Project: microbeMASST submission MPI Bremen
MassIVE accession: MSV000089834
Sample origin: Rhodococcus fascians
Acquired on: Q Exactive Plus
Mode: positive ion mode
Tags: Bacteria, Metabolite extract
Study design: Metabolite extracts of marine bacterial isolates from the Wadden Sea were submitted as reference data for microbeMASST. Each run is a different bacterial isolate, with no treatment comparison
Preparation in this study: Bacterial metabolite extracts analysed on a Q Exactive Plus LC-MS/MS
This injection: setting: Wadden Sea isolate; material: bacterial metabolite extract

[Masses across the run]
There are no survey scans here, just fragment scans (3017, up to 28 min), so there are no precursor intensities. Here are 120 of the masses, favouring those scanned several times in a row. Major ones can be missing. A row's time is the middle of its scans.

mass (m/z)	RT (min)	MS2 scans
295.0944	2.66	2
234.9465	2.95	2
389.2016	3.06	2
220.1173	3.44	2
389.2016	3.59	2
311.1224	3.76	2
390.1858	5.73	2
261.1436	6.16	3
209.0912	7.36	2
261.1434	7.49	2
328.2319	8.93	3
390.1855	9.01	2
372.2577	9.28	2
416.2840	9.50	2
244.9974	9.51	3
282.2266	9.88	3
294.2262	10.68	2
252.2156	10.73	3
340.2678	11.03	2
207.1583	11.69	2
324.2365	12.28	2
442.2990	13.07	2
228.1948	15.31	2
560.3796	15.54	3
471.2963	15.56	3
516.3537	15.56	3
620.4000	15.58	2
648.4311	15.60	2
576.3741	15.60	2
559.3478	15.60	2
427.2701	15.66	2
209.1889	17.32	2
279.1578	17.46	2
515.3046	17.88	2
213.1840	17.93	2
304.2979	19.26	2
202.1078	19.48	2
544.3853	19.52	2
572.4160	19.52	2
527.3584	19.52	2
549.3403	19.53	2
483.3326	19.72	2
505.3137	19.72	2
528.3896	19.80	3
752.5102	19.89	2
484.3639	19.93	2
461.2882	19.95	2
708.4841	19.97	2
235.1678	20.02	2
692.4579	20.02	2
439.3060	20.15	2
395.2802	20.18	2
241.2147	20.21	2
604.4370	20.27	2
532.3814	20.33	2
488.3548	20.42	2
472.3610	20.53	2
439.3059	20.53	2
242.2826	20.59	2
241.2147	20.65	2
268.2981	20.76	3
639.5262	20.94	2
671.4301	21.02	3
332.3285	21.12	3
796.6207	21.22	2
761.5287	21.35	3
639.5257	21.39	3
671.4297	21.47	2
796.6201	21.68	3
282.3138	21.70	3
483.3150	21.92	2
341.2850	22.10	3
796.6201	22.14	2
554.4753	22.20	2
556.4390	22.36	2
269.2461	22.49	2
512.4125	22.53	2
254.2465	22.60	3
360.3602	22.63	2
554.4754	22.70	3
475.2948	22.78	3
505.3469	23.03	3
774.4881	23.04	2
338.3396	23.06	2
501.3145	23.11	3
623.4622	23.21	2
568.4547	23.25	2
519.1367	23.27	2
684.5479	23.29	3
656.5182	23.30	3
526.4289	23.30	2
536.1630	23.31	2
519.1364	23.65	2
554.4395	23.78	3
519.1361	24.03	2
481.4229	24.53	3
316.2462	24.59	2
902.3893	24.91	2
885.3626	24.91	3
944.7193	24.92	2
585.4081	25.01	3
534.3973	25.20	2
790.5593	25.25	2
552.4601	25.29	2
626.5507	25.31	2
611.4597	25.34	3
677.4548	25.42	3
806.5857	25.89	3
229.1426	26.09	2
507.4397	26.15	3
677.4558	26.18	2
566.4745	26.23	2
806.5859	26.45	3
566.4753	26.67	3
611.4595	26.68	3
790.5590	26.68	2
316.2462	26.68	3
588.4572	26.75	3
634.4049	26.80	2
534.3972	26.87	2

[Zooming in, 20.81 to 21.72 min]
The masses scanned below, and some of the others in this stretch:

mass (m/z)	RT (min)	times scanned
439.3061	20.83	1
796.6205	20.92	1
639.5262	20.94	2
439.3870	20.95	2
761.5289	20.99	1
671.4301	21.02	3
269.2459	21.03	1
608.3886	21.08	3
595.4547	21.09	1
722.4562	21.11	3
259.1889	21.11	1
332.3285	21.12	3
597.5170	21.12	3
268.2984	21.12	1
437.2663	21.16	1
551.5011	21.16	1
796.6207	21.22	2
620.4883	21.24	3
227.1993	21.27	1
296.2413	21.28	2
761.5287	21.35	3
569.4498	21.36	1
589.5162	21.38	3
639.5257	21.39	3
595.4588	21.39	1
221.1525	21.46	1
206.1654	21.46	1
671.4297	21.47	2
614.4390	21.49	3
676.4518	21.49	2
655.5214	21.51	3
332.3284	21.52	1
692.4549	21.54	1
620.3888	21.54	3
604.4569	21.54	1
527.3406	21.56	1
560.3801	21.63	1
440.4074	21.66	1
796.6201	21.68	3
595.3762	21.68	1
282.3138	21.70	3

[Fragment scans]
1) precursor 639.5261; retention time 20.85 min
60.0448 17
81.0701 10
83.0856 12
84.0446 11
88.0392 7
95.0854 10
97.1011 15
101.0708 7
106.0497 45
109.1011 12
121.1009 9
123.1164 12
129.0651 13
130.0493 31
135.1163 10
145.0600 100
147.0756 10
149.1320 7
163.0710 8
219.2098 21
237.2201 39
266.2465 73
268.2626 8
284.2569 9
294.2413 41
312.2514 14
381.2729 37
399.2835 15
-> Ion C37H71N2O6+, likely [M+H]+ of C37H70N2O6; structure open. This scan alone may not settle the call.
Peak assignments: 399.2835: C21H39N2O5+; 381.2729: C21H37N2O4+; 294.2413: C18H32NO2+; 284.2569: C17H34NO2+; 268.2626: C17H34NO+; 266.2465: C17H32NO+; 237.2201: C16H29O+; 219.2098: C16H27+; 163.0710: C5H11N2O4+; 149.1320: C11H17+; 147.0756: C5H11N2O3+; 145.0600: C5H9N2O3+; 135.1163: C10H15+; 130.0493: C5H8NO3+; 129.0651: C5H9N2O2+; 121.1009: C9H13+; 109.1011: C8H13+; 106.0497: C3H8NO3+; 101.0708: C4H9N2O+; 97.1011: C7H13+; 95.0854: C7H11+; 88.0392: C3H6NO2+; 84.0446: C4H6NO+; 83.0856: C6H11+; 81.0701: C6H9+; 60.0448: C2H6NO+

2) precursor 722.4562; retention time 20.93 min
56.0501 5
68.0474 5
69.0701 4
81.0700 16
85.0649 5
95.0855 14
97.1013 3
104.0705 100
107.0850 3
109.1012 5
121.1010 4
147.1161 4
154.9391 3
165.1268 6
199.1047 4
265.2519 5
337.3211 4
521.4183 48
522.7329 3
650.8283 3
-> By mass alone: 104.0705 C4H10NO2+, 95.0855 C7H11+, 81.0700 C6H9+, 56.0501 C3H6N+.

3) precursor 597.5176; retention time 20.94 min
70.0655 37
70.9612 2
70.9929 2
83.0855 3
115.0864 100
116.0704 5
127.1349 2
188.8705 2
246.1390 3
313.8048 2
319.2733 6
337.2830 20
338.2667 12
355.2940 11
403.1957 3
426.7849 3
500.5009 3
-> Ion C35H69N2O5+, likely [M+H]+ of C35H68N2O5; structure open. Likely class: Carboxylic acids and derivatives.
Peak assignments: 355.2940: C20H39N2O3+; 337.2830: C20H37N2O2+; 319.2733: C20H35N2O+; 116.0704: C5H10NO2+; 115.0864: C5H11N2O+; 70.0655: C4H8N+
Structure candidates for C35H68N2O5 [M+H]+, most likely first: CCCCCCCCCCCCC(CC(=O)NC(CCCN)C(=O)O)OC(=O)CCCCCCCCCCCC(C)C (in silico) (10%); CC(C)CCCCCCCCCCCC(=O)OC(CCCCCCCCCC(C)C)CC(=O)NC(CCCN)C(=O)O (in silico) (5%); CCCCCCCCCCCCCCC(=O)OC(CCCCCCC)CCCCCCC(=O)NC(CCCN)C(=O)O (3%); 5-amino-2-(9-undecanoyloxynonadecanoylamino)pentanoic acid, CCCCCCCCCCC(=O)OC(CCCCCCCCCC)CCCCCCCC(=O)NC(CCCN)C(=O)O (3%); not listed (79%)

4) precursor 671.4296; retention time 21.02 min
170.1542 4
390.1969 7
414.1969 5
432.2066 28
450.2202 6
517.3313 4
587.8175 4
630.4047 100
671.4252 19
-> Ranked ion formulas (unconfirmed): C43H60ClN2O2+ 0.09.

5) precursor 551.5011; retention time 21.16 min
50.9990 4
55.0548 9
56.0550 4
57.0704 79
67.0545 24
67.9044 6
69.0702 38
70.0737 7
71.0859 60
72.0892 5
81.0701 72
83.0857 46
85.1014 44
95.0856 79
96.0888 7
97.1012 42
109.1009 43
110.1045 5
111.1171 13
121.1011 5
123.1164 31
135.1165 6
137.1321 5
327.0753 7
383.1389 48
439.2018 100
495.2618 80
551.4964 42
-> Composition C35H67O4+; not identified further. Likely class: Glycerolipids.
Peak assignments: 551.4964: precursor; 137.1321: C10H17+; 135.1165: C10H15+; 121.1011: C9H13+; 111.1171: C8H15+; 109.1009: C8H13+; 97.1012: C7H13+; 95.0856: C7H11+; 85.1014: C6H13+; 83.0857: C6H11+; 81.0701: C6H9+; 71.0859: C5H11+; 69.0702: C5H9+; 67.0545: C5H7+; 57.0704: C4H9+; 55.0548: C4H7+

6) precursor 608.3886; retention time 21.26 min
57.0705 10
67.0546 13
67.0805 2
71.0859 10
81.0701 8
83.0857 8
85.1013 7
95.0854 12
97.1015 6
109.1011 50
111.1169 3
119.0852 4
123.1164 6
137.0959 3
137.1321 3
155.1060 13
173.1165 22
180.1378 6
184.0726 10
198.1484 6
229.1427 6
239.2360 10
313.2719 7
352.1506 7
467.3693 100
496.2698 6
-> Composition C30H59NO9P+; not identified further. Likely class: Glycerophospholipids.
Peak assignments: 352.1506: C14H27NO7P+; 313.2719: C19H37O3+; 239.2360: C16H31O+; 229.1427: C12H21O4+; 198.1484: C11H20NO2+; 184.0726: C5H15NO4P+; 180.1378: C11H18NO+; 173.1165: C9H17O3+; 155.1060: C9H15O2+; 109.1011: C8H13+; 97.1015: C7H13+; 95.0854: C7H11+; 85.1013: C6H13+; 83.0857: C6H11+; 81.0701: C6H9+; 71.0859: C5H11+; 67.0546: C5H7+; 57.0705: C4H9+

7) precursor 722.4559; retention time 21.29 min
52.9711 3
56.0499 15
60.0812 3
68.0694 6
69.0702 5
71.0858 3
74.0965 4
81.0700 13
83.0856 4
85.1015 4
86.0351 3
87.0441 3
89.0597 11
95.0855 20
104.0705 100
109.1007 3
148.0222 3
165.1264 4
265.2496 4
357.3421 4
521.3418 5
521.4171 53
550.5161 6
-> By mass alone: 104.0705 C4H10NO2+, 95.0855 C7H11+, 89.0597 C4H9O2+, 81.0700 C6H9+, 56.0499 C3H6N+.

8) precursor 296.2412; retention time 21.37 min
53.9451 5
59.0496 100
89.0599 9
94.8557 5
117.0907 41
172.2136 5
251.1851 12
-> Ion C14H34NO5+, likely [M+NH4]+ of C14H30O5; structure open.
Peak assignments: 251.1851: C12H27O5+ (loss of C2H7N); 117.0907: C6H13O2+; 89.0599: C4H9O2+; 59.0496: C3H7O+
Structure candidates for C14H30O5 [M+NH4]+, most likely first: CCOCC(C)OCC(C)OCC(C)OCC(C)O (27%); 2-[2-[2-(2-ethoxypropoxy)propoxy]propoxy]propan-1-ol, CCOC(C)COC(C)COC(C)COC(C)CO (8%); CCOCCCOCCCOCCCOCCCO (in silico) (3%); not listed (62%)

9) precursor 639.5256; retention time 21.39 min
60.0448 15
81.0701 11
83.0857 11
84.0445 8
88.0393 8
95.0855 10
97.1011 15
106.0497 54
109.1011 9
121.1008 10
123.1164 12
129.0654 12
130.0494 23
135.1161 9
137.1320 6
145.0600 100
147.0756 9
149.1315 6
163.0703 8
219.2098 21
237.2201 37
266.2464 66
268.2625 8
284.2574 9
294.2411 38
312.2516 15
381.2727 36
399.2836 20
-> Tentative composition C37H71N2O6+. This scan alone may not settle the call.
Peak assignments: 399.2836: C21H39N2O5+; 381.2727: C21H37N2O4+; 312.2516: C18H34NO3+; 294.2411: C18H32NO2+; 284.2574: C17H34NO2+; 268.2625: C17H34NO+; 266.2464: C17H32NO+; 237.2201: C16H29O+; 219.2098: C16H27+; 163.0703: C5H11N2O4+; 149.1315: C11H17+; 147.0756: C5H11N2O3+; 145.0600: C5H9N2O3+; 137.1320: C10H17+; 135.1161: C10H15+; 130.0494: C5H8NO3+; 129.0654: C5H9N2O2+; 121.1008: C9H13+; 109.1011: C8H13+; 106.0497: C3H8NO3+; 97.1011: C7H13+; 95.0855: C7H11+; 88.0393: C3H6NO2+; 84.0445: C4H6NO+; 83.0857: C6H11+; 81.0701: C6H9+; 60.0448: C2H6NO+

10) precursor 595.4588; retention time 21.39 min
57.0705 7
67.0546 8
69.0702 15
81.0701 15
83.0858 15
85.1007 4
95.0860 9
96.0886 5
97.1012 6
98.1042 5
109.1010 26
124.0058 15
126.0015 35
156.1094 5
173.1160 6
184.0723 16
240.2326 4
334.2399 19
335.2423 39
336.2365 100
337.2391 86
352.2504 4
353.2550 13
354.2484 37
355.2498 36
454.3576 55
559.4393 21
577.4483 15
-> Neutral losses: 2 H2O to 559.4393. By mass alone: 109.1010 C8H13+, 97.1012 C7H13+, 95.0860 C7H11+, 83.0858 C6H11+, 81.0701 C6H9+, 69.0702 C5H9+, 67.0546 C5H7+, 57.0705 C4H9+.

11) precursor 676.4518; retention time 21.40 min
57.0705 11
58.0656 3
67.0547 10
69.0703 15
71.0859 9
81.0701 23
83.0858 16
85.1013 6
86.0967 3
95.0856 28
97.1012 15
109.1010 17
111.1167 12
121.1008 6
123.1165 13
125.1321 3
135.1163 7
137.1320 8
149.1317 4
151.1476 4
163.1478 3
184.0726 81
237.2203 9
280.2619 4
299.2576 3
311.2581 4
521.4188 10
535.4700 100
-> Ranked ion formulas (unconfirmed): C35H67NO9P+ 0.54. If C35H67NO9P+: assigned product ions: 535.4700 C34H63O4+, 521.4188 C32H57O5+, 311.2581 C19H35O3+, 280.2619 C18H34NO+, 237.2203 C16H29O+, 184.0726 C5H15NO4P+, 149.1317 C11H17+, 137.1320 C10H17+, 135.1163 C10H15+, 121.1008 C9H13+, 111.1167 C8H15+, 109.1010 C8H13+, 97.1012 C7H13+, 95.0856 C7H11+, 85.1013 C6H13+, 83.0858 C6H11+, 81.0701 C6H9+, 71.0859 C5H11+, 69.0703 C5H9+, 67.0547 C5H7+, 57.0705 C4H9+.

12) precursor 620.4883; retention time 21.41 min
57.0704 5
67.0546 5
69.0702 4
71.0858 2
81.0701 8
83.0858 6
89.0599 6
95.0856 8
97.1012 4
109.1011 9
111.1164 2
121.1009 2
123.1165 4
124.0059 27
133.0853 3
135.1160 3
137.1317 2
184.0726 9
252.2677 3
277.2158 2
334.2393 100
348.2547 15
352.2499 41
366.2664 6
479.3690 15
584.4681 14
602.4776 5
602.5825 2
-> [M+H]+ of C34H69NO6S; a weak lead is Sulfobacin A, CC(C)CCCCCCCCCCCC(O)CC(=O)NC(CS(=O)(=O)O)C(O)CCCCCCCCCCCC(C)C or something close to it. Likely class: Fatty Acyls.
Peak assignments: 584.4681: C34H66NO4S+ (loss of 2 H2O); 366.2664: C18H40NO4S+; 352.2499: C17H38NO4S+; 348.2547: C18H38NO3S+; 334.2393: C17H36NO3S+; 124.0059: C2H6NO3S+; 109.1011: C8H13+; 95.0856: C7H11+; 83.0858: C6H11+; 81.0701: C6H9+; 69.0702: C5H9+; 67.0546: C5H7+; 57.0704: C4H9+

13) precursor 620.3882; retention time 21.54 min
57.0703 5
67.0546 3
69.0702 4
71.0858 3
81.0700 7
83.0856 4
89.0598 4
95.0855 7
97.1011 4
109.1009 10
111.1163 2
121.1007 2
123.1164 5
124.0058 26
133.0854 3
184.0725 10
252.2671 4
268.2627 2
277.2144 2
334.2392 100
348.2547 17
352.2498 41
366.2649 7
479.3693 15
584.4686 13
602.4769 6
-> Composition C31H59NO9P+; not identified further. This scan alone may not settle the call.

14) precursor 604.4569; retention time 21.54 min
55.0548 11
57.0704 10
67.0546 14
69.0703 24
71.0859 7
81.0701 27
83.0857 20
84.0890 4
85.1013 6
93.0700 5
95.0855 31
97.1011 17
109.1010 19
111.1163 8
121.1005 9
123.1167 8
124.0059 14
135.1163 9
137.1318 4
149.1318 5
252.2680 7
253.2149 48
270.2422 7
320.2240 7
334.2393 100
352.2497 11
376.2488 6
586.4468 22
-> Tentative composition C33H66NO6S+. Likely class: Fatty Acyls.
Peak assignments: 586.4468: C33H64NO5S+ (loss of H2O); 352.2497: C17H38NO4S+; 334.2393: C17H36NO3S+; 320.2240: C16H34NO3S+; 270.2422: C16H32NO2+; 253.2149: C16H29O2+; 252.2680: C17H34N+; 149.1318: C11H17+; 137.1318: C10H17+; 135.1163: C10H15+; 124.0059: C2H6NO3S+; 121.1005: C9H13+; 111.1163: C8H15+; 109.1010: C8H13+; 97.1011: C7H13+; 95.0855: C7H11+; 93.0700: C7H9+; 85.1013: C6H13+; 83.0857: C6H11+; 81.0701: C6H9+; 71.0859: C5H11+; 69.0703: C5H9+; 67.0546: C5H7+; 57.0704: C4H9+; 55.0548: C4H7+

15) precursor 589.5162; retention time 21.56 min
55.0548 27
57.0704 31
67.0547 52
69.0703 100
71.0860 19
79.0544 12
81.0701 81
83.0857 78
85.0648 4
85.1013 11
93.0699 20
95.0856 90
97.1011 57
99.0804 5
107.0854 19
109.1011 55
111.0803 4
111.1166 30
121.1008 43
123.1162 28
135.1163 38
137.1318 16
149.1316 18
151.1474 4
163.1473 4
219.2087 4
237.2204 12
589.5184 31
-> Ion C38H69O4+, likely [M+H-H2O]+ of C38H70O5; structure open. Likely class: Glycerolipids.
Peak assignments: 589.5184: precursor; 237.2204: C16H29O+; 151.1474: C11H19+; 149.1316: C11H17+; 137.1318: C10H17+; 135.1163: C10H15+; 121.1008: C9H13+; 111.1166: C8H15+; 109.1011: C8H13+; 107.0854: C8H11+; 99.0804: C6H11O+; 97.1011: C7H13+; 95.0856: C7H11+; 93.0699: C7H9+; 85.1013: C6H13+; 85.0648: C5H9O+; 83.0857: C6H11+; 81.0701: C6H9+; 79.0544: C6H7+; 71.0860: C5H11+; 69.0703: C5H9+; 67.0547: C5H7+; 57.0704: C4H9+; 55.0548: C4H7+

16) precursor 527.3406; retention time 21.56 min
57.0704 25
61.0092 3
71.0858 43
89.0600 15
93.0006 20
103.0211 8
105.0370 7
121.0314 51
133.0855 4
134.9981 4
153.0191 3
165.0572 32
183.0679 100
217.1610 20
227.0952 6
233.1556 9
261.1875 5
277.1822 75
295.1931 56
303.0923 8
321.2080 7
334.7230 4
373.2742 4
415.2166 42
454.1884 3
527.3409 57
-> Tentative composition C26H55O6S2+.
Peak assignments: 527.3409: precursor; 415.2166: C18H39O6S2+; 321.2080: C16H33O4S+; 303.0923: C10H23O6S2+; 295.1931: C14H31O4S+; 277.1822: C14H29O3S+; 261.1875: C14H29O2S+; 233.1556: C12H25O2S+; 227.0952: C8H19O5S+; 217.1610: C12H25OS+; 183.0679: C6H15O4S+; 165.0572: C6H13O3S+; 121.0314: C4H9O2S+; 105.0370: C4H9OS+; 103.0211: C4H7OS+; 93.0006: C2H5O2S+; 71.0858: C5H11+; 57.0704: C4H9+

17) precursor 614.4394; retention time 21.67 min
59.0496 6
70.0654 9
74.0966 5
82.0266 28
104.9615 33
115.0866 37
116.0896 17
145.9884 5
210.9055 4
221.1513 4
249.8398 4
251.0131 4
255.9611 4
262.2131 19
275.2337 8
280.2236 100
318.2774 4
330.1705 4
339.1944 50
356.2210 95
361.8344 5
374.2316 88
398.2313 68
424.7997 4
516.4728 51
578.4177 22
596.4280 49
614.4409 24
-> Tentative composition C32H65NNaO6S+.
Peak assignments: 614.4409: precursor; 516.4728: C32H63NNaO2+ (loss of H2O4S); 398.2313: C19H37NNaO4S+; 374.2316: C17H37NNaO4S+; 356.2210: C17H35NNaO3S+; 280.2236: C15H31NNaO2+; 275.2337: C17H32NaO+; 262.2131: C15H29NNaO+; 145.9884: C2H5NNaO3S+; 104.9615: H2NaO3S+; 82.0266: C2H5NNaO+; 74.0966: C4H12N+; 70.0654: C4H8N+; 59.0496: C3H7O+
Structure candidates for C32H65NO6S [M+Na]+, most likely first: CC(C)CCCCCCCCCCCC(O)C(CS(=O)(=O)O)NC(=O)C(O)CCCCCCCCCCC(C)C (19%); not listed (81%)

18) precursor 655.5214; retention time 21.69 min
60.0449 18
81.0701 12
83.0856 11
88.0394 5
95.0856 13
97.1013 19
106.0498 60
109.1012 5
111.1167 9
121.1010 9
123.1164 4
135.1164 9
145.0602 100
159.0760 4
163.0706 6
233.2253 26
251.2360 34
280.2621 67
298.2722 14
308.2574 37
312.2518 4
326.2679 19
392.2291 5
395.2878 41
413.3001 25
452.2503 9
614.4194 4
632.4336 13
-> Ion C37H71N2O7+, likely [M+H]+ of C37H70N2O7; structure open.
Peak assignments: 413.3001: C22H41N2O5+; 326.2679: C19H36NO3+; 312.2518: C18H34NO3+; 308.2574: C19H34NO2+; 280.2621: C18H34NO+; 251.2360: C17H31O+; 233.2253: C17H29+; 163.0706: C5H11N2O4+; 159.0760: C6H11N2O3+; 145.0602: C5H9N2O3+; 135.1164: C10H15+; 121.1010: C9H13+; 111.1167: C8H15+; 109.1012: C8H13+; 106.0498: C3H8NO3+; 97.1013: C7H13+; 95.0856: C7H11+; 88.0394: C3H6NO2+; 83.0856: C6H11+; 81.0701: C6H9+; 60.0449: C2H6NO+

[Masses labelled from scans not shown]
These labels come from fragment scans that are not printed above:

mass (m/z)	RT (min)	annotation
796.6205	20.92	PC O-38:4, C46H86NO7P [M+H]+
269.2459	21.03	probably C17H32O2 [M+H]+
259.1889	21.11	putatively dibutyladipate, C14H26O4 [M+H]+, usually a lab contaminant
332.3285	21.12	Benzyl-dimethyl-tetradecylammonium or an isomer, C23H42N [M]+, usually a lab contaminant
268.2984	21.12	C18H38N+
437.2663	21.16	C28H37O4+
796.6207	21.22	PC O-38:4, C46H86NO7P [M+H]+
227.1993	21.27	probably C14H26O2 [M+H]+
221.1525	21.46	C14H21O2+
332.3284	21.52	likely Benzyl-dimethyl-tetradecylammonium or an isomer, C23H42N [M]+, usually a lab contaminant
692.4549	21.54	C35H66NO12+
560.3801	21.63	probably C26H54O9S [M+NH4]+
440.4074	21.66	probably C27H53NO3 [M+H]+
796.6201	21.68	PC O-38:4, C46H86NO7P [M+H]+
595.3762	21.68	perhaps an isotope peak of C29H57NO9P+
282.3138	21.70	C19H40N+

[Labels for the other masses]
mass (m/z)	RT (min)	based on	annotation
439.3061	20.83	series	likely an ethoxylated polymer, in a series 44.026 Da apart in neutral mass
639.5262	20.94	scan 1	probably C37H70N2O6 [M+H]+
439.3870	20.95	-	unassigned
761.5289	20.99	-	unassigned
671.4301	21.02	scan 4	unassigned
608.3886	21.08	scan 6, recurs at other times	C30H59NO9P+ (perhaps background, or a peak's tail)
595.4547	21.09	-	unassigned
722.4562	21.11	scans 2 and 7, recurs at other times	unassigned (perhaps background, or a peak's tail)
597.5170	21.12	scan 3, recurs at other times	probably C35H68N2O5 [M+H]+ (perhaps background, or a peak's tail)
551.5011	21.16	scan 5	C35H67O4+
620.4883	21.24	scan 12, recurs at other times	tentatively Sulfobacin A or an isomer, C34H69NO6S [M+H]+ (perhaps background, or a peak's tail)
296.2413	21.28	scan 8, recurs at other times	probably C14H30O5 [M+NH4]+ (perhaps background, or a peak's tail)
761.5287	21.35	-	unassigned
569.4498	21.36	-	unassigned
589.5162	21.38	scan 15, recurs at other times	probably C38H70O5 [M+H-H2O]+ (perhaps background, or a peak's tail)
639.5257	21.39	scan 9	tentatively C37H71N2O6+
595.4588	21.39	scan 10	unassigned
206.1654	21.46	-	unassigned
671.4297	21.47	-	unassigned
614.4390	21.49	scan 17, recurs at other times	tentatively C32H65NNaO6S+ (perhaps background, or a peak's tail)
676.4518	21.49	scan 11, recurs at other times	unassigned (perhaps background, or a peak's tail)
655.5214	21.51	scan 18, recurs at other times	probably C37H70N2O7 [M+H]+ (perhaps background, or a peak's tail)
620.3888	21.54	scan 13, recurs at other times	probably C31H59NO9P+ (perhaps background, or a peak's tail)
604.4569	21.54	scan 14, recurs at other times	tentatively C33H66NO6S+ (perhaps background, or a peak's tail)
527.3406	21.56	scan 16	tentatively C26H55O6S2+